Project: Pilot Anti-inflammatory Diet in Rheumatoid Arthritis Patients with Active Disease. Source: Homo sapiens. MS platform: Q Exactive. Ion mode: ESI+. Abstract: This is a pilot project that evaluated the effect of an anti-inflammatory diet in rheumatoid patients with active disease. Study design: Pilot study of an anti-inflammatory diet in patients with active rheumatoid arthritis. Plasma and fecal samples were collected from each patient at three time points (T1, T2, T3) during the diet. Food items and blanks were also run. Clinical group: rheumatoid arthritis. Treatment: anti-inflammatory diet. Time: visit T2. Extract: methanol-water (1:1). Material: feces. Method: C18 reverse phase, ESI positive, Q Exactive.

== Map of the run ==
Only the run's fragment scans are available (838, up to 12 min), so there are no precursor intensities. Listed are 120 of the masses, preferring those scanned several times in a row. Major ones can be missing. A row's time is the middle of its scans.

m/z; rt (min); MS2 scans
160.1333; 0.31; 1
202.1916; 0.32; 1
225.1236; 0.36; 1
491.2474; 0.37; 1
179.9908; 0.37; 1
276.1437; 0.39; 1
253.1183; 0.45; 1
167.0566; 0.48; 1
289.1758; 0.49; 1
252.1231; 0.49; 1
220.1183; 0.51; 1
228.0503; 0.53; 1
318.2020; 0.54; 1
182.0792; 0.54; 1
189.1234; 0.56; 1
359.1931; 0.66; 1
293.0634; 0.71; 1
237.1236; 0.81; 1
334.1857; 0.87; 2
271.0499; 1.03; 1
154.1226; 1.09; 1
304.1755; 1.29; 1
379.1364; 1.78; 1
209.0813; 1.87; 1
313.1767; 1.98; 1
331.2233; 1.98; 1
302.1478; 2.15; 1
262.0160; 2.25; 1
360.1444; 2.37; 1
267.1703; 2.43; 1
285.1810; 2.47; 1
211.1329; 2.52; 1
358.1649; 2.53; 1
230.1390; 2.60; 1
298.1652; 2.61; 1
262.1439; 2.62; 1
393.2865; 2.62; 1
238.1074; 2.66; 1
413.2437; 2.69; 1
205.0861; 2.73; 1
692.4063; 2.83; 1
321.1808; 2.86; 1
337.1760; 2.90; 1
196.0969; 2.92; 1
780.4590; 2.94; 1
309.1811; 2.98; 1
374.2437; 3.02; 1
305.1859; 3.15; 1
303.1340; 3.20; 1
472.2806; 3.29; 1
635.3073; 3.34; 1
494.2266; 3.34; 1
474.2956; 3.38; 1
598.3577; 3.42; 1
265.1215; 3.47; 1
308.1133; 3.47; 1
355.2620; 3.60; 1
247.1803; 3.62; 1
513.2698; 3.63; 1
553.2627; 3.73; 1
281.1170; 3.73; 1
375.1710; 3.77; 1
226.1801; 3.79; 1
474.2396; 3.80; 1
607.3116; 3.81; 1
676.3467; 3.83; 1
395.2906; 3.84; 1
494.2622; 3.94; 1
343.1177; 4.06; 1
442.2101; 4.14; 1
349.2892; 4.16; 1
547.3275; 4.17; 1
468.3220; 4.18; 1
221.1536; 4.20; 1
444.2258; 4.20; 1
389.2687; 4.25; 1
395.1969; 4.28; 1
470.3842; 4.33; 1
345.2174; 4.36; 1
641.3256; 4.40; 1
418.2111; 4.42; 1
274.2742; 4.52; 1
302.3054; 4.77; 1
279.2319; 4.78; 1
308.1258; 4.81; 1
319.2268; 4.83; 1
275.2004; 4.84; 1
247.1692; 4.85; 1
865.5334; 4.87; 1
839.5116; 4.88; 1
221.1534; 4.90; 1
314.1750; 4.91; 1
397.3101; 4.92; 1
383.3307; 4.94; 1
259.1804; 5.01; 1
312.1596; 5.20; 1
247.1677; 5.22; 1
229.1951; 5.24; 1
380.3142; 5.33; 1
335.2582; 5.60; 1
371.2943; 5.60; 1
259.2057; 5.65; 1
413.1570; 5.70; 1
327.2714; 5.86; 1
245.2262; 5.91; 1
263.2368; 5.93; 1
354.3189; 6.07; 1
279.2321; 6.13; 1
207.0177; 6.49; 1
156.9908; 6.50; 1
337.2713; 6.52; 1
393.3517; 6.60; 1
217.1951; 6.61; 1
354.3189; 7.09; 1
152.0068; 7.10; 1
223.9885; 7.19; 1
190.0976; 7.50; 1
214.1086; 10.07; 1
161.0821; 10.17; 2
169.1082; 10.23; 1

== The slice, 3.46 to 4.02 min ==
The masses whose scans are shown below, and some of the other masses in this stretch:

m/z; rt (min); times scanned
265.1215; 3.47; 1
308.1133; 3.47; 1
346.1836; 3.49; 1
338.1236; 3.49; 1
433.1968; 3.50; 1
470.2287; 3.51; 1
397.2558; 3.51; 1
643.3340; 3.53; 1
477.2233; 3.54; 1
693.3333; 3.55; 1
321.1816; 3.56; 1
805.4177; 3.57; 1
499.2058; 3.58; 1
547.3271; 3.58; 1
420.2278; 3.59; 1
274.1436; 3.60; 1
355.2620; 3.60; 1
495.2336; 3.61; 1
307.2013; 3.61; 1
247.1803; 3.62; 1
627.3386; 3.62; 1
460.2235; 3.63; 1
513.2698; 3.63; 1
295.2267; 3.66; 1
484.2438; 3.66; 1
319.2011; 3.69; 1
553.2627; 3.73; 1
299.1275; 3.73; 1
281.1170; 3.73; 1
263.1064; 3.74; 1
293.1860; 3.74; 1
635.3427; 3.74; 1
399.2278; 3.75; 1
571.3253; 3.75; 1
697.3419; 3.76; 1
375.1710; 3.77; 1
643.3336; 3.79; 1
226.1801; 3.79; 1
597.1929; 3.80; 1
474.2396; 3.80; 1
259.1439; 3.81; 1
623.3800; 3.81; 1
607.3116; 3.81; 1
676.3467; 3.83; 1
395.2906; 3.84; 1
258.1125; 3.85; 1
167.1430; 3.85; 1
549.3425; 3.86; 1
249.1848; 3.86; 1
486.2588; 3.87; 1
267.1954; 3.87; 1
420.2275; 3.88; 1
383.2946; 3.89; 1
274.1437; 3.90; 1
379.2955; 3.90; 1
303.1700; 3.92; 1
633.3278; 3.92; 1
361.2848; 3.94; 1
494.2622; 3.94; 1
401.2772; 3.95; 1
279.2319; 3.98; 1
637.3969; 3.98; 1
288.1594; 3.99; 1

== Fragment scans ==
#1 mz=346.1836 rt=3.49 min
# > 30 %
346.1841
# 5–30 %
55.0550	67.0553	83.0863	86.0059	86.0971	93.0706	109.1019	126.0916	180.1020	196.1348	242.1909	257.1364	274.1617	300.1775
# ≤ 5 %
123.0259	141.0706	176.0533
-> Best ion formula, uncertain: C20H28NO2S+. (p = 0.76).
Peak assignments:
  346.1841 precursor
  257.1364 C17H21S+
  242.1909 C17H24N+
  180.1020 C10H14NO2+
  176.0533 C10H10NS+
  141.0706 C11H9+
  126.0916 C7H12NO+
  123.0259 C7H7S+
  109.1019 C8H13+
  93.0706 C7H9+
  86.0971 C5H12N+
  86.0059 C3H4NS+
  83.0863 C6H11+
  67.0553 C5H7+
  55.0550 C4H7+

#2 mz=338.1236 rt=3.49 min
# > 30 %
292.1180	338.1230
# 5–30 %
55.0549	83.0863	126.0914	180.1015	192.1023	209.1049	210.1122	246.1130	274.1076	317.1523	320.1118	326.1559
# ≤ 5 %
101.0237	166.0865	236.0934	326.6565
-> C16H20NO7+; most likely C16H19NO7 as [M+H]+. No structure assigned. (p = 0.89).
Peak assignments:
  338.1230 precursor
  292.1180 C15H18NO5+
  274.1076 C15H16NO4+
  246.1130 C14H16NO3+
  210.1122 C11H16NO3+
  209.1049 C11H15NO3+•
  192.1023 C11H14NO2+
  180.1015 C10H14NO2+
  166.0865 C9H12NO2+
  126.0914 C7H12NO+
  101.0237 C4H5O3+
  83.0863 C6H11+
  55.0549 C4H7+

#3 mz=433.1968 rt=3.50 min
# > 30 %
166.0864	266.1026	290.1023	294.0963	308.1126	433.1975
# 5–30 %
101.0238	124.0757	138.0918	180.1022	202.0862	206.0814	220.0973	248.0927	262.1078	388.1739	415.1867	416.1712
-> Composition C22H29N2O7+; not identified further. (p = 0.98).
Peak assignments:
  433.1975 precursor
  416.1712 C22H26NO7+
  415.1867 C22H27N2O6+
  308.1126 C15H18NO6+
  290.1023 C15H16NO5+
  266.1026 C13H16NO5+
  262.1078 C14H16NO4+
  248.0927 C13H14NO4+
  220.0973 C12H14NO3+
  206.0814 C11H12NO3+
  202.0862 C12H12NO2+
  180.1022 C10H14NO2+
  166.0864 C9H12NO2+
  138.0918 C8H12NO+
  124.0757 C7H10NO+
  101.0238 C4H5O3+

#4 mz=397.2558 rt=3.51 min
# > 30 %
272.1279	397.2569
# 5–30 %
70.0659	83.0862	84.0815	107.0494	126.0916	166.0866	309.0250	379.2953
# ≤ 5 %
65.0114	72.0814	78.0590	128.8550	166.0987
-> By mass alone: 126.0916 C7H12NO+, 107.0494 C7H7O+, 84.0815 C5H10N+, 83.0862 C6H11+, 72.0814 C4H10N+.

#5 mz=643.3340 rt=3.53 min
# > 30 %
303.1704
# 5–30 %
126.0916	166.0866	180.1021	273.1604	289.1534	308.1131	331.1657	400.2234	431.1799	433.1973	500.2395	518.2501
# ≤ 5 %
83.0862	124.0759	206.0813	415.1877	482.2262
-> C33H47N4O9+; most likely C33H46N4O9 as [M+H]+. No structure assigned. (p = 0.80).
Peak assignments:
  518.2501 C26H36N3O8+
  500.2395 C26H34N3O7+
  433.1973 C22H29N2O7+
  400.2234 C22H30N3O4+
  331.1657 C18H23N2O4+
  308.1131 C15H18NO6+
  303.1704 C17H23N2O3+
  273.1604 C16H21N2O2+
  206.0813 C11H12NO3+
  180.1021 C10H14NO2+
  166.0866 C9H12NO2+
  126.0916 C7H12NO+
  124.0759 C7H10NO+
  83.0862 C6H11+

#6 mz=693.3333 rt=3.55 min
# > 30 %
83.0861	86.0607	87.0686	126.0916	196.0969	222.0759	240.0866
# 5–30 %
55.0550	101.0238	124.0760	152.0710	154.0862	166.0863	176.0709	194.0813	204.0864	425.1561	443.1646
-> By mass alone: 154.0862 C8H12NO2+, 152.0710 C8H10NO2+, 126.0916 C7H12NO+, 124.0760 C7H10NO+, 101.0238 C4H5O3+, 86.0607 C4H8NO+, 83.0861 C6H11+.

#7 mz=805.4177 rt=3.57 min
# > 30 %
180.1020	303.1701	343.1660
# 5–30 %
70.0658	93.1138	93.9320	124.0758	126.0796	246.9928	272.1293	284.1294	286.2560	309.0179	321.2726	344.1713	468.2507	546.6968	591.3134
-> By mass alone: 124.0758 C7H10NO+, 70.0658 C4H8N+.

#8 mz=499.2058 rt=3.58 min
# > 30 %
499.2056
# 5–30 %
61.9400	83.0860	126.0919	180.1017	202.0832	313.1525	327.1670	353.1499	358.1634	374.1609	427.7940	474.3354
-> Precursor loses C6H10O4 to 353.1499. By mass alone: 126.0919 C7H12NO+, 83.0860 C6H11+.

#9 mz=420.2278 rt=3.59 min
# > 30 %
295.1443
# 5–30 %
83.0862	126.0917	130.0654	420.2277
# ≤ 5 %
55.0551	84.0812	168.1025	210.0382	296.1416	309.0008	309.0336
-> Best ion formula, uncertain: C25H30N3O3+. (p = 0.71).
Peak assignments:
  420.2277 precursor
  295.1443 C18H19N2O2+
  130.0654 C9H8N+
  126.0917 C7H12NO+
  83.0862 C6H11+
  55.0551 C4H7+

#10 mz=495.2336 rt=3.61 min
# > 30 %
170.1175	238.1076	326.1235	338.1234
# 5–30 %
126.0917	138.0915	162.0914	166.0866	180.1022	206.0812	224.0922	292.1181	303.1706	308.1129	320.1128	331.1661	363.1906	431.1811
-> Best ion formula, uncertain: C24H35N2O9+. (p = 0.63).
Peak assignments:
  431.1811 C22H27N2O7+
  338.1234 C16H20NO7+
  331.1661 C18H23N2O4+
  326.1235 C15H20NO7+
  320.1128 C16H18NO6+
  308.1129 C15H18NO6+
  303.1706 C17H23N2O3+
  292.1181 C15H18NO5+
  238.1076 C12H16NO4+
  224.0922 C11H14NO4+
  206.0812 C11H12NO3+
  180.1022 C10H14NO2+
  170.1175 C9H16NO2+
  166.0866 C9H12NO2+
  162.0914 C10H12NO+
  138.0915 C8H12NO+
  126.0917 C7H12NO+

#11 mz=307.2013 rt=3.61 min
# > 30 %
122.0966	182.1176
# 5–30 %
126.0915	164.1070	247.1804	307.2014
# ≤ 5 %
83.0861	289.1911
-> Best ion formula, uncertain: C17H27N2O3+. (p = 0.51).
Peak assignments:
  307.2014 precursor
  247.1804 C15H23N2O+
  182.1176 C10H16NO2+
  164.1070 C10H14NO+
  126.0915 C7H12NO+
  122.0966 C8H12N+
  83.0861 C6H11+

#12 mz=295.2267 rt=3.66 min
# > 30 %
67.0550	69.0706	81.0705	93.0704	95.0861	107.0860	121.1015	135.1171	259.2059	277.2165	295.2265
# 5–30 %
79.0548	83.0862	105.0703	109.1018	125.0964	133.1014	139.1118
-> Composition C18H31O3+; not identified further. (p = 1.00).
Peak assignments:
  295.2265 precursor
  277.2165 C18H29O2+
  259.2059 C18H27O+
  139.1118 C9H15O+
  135.1171 C10H15+
  133.1014 C10H13+
  125.0964 C8H13O+
  121.1015 C9H13+
  109.1018 C8H13+
  107.0860 C8H11+
  105.0703 C8H9+
  95.0861 C7H11+
  93.0704 C7H9+
  83.0862 C6H11+
  81.0705 C6H9+
  79.0548 C6H7+
  69.0706 C5H9+
  67.0550 C5H7+

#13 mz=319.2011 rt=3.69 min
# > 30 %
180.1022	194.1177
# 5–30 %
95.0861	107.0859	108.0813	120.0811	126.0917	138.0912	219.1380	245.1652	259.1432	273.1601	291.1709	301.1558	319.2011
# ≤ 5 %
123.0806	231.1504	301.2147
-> Tentative formulas, best first: C18H27N2O3+ 0.38. By mass alone: 126.0917 C7H12NO+, 120.0811 C8H10N+, 108.0813 C7H10N+, 107.0859 C8H11+, 95.0861 C7H11+.

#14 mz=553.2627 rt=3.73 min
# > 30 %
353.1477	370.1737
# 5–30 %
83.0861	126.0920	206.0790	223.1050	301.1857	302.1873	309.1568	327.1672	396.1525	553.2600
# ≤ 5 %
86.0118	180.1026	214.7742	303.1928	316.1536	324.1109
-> By mass alone: 126.0920 C7H12NO+, 83.0861 C6H11+.

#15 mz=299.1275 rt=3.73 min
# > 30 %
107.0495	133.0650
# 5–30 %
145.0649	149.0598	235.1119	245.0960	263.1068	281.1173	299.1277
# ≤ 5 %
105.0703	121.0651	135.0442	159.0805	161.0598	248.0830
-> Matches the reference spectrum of Enterolactone. Formula C18H18O4, ion [M+H]+, structure O=C1OCC(Cc2cccc(O)c2)C1Cc1cccc(O)c1. (Lignans, neolignans and related compounds > Furanoid lignans).
Peak assignments:
  299.1277 precursor
  281.1173 C18H17O3+
  263.1068 C18H15O2+
  245.0960 C18H13O+
  235.1119 C17H15O+
  161.0598 C10H9O2+
  159.0805 C11H11O+
  149.0598 C9H9O2+
  145.0649 C10H9O+
  135.0442 C8H7O2+
  133.0650 C9H9O+
  121.0651 C8H9O+
  107.0495 C7H7O+ (*Cc1cccc(O)c1)
  105.0703 C8H9+

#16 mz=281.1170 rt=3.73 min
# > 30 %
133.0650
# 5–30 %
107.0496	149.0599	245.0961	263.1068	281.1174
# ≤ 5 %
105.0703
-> Elutes with scan 15, and the two masses fit one molecule, C18H18O4, as [M+H]+ there and [M+H-H2O]+ here. The ion is then C18H17O3+.
Peak assignments:
  281.1174 precursor
  263.1068 C18H15O2+
  245.0961 C18H13O+
  149.0599 C9H9O2+
  133.0650 C9H9O+
  107.0496 C7H7O+

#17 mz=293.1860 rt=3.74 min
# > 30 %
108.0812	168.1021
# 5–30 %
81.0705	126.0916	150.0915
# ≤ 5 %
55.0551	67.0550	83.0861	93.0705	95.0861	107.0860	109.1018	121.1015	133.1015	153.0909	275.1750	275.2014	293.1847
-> Composition C16H25N2O3+; not identified further. (p = 0.98).
Peak assignments:
  293.1847 precursor
  168.1021 C9H14NO2+
  150.0915 C9H12NO+
  126.0916 C7H12NO+
  108.0812 C7H10N+
  95.0861 C7H11+
  83.0861 C6H11+
  81.0705 C6H9+

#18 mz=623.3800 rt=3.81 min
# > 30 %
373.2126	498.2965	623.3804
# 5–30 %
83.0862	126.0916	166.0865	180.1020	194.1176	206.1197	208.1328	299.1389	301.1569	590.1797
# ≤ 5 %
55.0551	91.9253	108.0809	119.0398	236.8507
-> C35H51N4O6+; most likely C35H50N4O6 as [M+H]+. No structure assigned. (p = 0.84). Class: Tetrapyrroles and derivatives.
Peak assignments:
  623.3804 precursor
  498.2965 C28H40N3O5+
  373.2126 C21H29N2O4+
  299.1389 C17H19N2O3+
  194.1176 C11H16NO2+
  180.1020 C10H14NO2+
  166.0865 C9H12NO2+
  126.0916 C7H12NO+
  108.0809 C7H10N+
  83.0862 C6H11+
  55.0551 C4H7+

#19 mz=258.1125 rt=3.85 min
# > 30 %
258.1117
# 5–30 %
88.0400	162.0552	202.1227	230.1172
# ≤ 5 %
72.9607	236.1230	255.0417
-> Best ion formula, uncertain: C15H16NO3+. (p = 0.89).
Peak assignments:
  258.1117 precursor
  230.1172 C14H16NO2+
  202.1227 C13H16NO+
  162.0552 C9H8NO2+
  88.0400 C3H6NO2+
Ranked candidates for C15H15NO3 [M+H]+:
  3-(4-acetylphenyl)-3-azabicyclo[3.2.1]octane-2,4-dione, CC(=O)c1ccc(N2C(=O)C3CCC(C3)C2=O)cc1 0.16
  3-(3-formyl-2,5-dimethylpyrrol-1-yl)-4-methylbenzoic acid, Cc1ccc(C(=O)O)cc1-n1c(C)cc(C=O)c1C 0.09
  none of these 0.75

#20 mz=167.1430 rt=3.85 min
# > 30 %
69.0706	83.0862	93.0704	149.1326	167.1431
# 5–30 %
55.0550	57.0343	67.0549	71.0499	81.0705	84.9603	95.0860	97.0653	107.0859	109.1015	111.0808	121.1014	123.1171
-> Composition C11H19O+; not identified further. (p = 1.00).
Peak assignments:
  167.1431 precursor
  149.1326 C11H17+
  123.1171 C9H15+
  121.1014 C9H13+
  111.0808 C7H11O+
  109.1015 C8H13+
  107.0859 C8H11+
  97.0653 C6H9O+
  95.0860 C7H11+
  93.0704 C7H9+
  83.0862 C6H11+
  81.0705 C6H9+
  71.0499 C4H7O+
  69.0706 C5H9+
  67.0549 C5H7+
  57.0343 C3H5O+
  55.0550 C4H7+

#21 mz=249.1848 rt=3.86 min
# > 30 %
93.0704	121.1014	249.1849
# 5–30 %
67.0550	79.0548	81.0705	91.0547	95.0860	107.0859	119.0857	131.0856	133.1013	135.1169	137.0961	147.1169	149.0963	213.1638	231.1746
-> Composition C16H25O2+; not identified further. (p = 1.00).
Peak assignments:
  249.1849 precursor
  231.1746 C16H23O+
  213.1638 C16H21+
  149.0963 C10H13O+
  147.1169 C11H15+
  137.0961 C9H13O+
  135.1169 C10H15+
  133.1013 C10H13+
  131.0856 C10H11+
  121.1014 C9H13+
  119.0857 C9H11+
  107.0859 C8H11+
  95.0860 C7H11+
  93.0704 C7H9+
  91.0547 C7H7+
  81.0705 C6H9+
  79.0548 C6H7+
  67.0550 C5H7+

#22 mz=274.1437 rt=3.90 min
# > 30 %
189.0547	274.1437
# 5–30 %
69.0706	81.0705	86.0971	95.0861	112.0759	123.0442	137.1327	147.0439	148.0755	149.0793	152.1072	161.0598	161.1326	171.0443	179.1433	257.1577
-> [M+H]+ of C16H19NO3; best candidate, uncertain: O=C(C=CC=Cc1ccc(O)c(O)c1)N1CCCCC1. (p = 0.54).
Peak assignments:
  274.1437 precursor
  189.0547 C11H9O3+
  171.0443 C11H7O2+
  161.1326 C12H17+
  161.0598 C10H9O2+
  152.1072 C9H14NO+
  148.0755 C9H10NO+
  147.0439 C9H7O2+
  137.1327 C10H17+
  123.0442 C7H7O2+
  112.0759 C6H10NO+
  95.0861 C7H11+
  86.0971 C5H12N+
  81.0705 C6H9+
  69.0706 C5H9+
Ranked candidates for C16H19NO3 [M+H]+:
  O=C(C=CC=Cc1ccc(O)c(O)c1)N1CCCCC1 0.54
  none of these 0.46

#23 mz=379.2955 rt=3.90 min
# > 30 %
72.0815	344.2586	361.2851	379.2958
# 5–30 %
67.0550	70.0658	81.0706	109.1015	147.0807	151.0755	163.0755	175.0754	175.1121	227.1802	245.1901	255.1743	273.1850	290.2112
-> C22H39N2O3+; most likely C22H38N2O3 as [M+H]+. No structure assigned. (p = 0.88).
Peak assignments:
  379.2958 precursor
  361.2851 C22H37N2O2+
  344.2586 C22H34NO2+
  290.2112 C18H28NO2+
  245.1901 C17H25O+
  175.1121 C12H15O+
  175.0754 C11H11O2+
  163.0755 C10H11O2+
  151.0755 C9H11O2+
  147.0807 C10H11O+
  109.1015 C8H13+
  81.0706 C6H9+
  72.0815 C4H10N+
  70.0658 C4H8N+
  67.0550 C5H7+

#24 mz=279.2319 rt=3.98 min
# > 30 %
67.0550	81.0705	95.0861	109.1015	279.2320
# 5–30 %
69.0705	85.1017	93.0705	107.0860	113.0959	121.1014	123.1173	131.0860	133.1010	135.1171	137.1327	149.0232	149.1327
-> Composition C18H31O2+; not identified further. (p = 1.00). Class: Fatty Acyls.
Peak assignments:
  279.2320 precursor
  149.1327 C11H17+
  137.1327 C10H17+
  135.1171 C10H15+
  133.1010 C10H13+
  131.0860 C10H11+
  123.1173 C9H15+
  121.1014 C9H13+
  113.0959 C7H13O+
  109.1015 C8H13+
  107.0860 C8H11+
  95.0861 C7H11+
  93.0705 C7H9+
  85.1017 C6H13+
  81.0705 C6H9+
  69.0705 C5H9+
  67.0550 C5H7+

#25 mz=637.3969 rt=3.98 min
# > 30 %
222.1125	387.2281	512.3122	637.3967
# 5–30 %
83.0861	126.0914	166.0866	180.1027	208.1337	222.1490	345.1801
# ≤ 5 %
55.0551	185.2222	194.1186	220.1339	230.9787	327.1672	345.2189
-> By mass alone: 126.0914 C7H12NO+, 83.0861 C6H11+.

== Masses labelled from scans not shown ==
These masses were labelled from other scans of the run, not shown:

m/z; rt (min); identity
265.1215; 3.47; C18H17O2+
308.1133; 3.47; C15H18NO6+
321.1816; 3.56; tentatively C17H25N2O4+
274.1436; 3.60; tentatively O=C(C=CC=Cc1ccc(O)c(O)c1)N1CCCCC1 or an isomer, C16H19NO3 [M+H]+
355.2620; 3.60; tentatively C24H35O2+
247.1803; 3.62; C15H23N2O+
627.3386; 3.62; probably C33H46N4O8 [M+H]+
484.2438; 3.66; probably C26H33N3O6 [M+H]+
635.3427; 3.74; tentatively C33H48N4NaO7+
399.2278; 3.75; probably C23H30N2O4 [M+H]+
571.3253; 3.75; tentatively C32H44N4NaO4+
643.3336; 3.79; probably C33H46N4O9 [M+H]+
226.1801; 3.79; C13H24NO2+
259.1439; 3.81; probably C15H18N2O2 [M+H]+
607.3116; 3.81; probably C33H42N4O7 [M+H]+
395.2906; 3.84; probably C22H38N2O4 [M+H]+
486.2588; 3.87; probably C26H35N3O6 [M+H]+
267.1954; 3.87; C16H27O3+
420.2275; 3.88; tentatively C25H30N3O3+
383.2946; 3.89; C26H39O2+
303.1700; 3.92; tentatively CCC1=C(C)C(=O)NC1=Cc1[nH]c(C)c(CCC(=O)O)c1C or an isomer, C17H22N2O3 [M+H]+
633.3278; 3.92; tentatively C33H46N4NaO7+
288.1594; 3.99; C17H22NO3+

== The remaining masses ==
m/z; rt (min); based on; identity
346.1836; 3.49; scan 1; tentatively C20H28NO2S+
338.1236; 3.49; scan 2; probably C16H19NO7 [M+H]+
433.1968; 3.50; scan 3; C22H29N2O7+
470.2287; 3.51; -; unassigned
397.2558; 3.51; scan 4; unassigned
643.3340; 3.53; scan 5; probably C33H46N4O9 [M+H]+
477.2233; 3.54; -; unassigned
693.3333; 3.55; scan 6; unassigned
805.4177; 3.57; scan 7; unassigned
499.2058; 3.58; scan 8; unassigned
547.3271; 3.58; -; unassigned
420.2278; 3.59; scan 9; tentatively C25H30N3O3+
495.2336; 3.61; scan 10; tentatively C24H35N2O9+
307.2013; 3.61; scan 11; tentatively C17H27N2O3+
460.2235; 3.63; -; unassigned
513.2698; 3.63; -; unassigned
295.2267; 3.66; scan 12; C18H31O3+
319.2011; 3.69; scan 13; unassigned
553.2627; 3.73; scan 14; unassigned
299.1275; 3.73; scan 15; putatively Enterolactone, C18H18O4 [M+H]+
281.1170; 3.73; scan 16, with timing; probably [M+H-H2O]+ of the molecule that gives 299.1275 (putatively Enterolactone)
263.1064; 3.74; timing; probably [M+H-2H2O]+ of the molecule that gives 299.1275 (putatively Enterolactone)
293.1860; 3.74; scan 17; C16H25N2O3+
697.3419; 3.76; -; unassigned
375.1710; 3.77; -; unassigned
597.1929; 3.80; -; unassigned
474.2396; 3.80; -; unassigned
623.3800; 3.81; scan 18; probably C35H50N4O6 [M+H]+
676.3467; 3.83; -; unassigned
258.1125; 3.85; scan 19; tentatively C15H16NO3+
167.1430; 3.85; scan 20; C11H19O+
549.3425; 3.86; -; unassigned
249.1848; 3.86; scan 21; C16H25O2+
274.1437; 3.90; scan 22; tentatively O=C(C=CC=Cc1ccc(O)c(O)c1)N1CCCCC1, C16H19NO3 [M+H]+
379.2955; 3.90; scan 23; probably C22H38N2O3 [M+H]+
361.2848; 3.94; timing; probably [M+H-H2O]+ of the molecule that gives 379.2955 (C22H38N2O3)
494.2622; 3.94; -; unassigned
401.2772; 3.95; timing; probably [M+Na]+ of the molecule that gives 379.2955 (C22H38N2O3)
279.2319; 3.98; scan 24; C18H31O2+
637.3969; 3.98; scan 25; unassigned

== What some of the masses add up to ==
- At 3.73 min, 3 masses probably come from one molecule, putatively Enterolactone (C18H18O4): 299.1275 [M+H]+, 281.1170 [M+H-H2O]+ and 263.1064 [M+H-2H2O]+.
- At 3.90 min, 3 masses probably come from one molecule, C22H38N2O3: 379.2955 [M+H]+, 401.2772 [M+Na]+ and 361.2848 [M+H-H2O]+.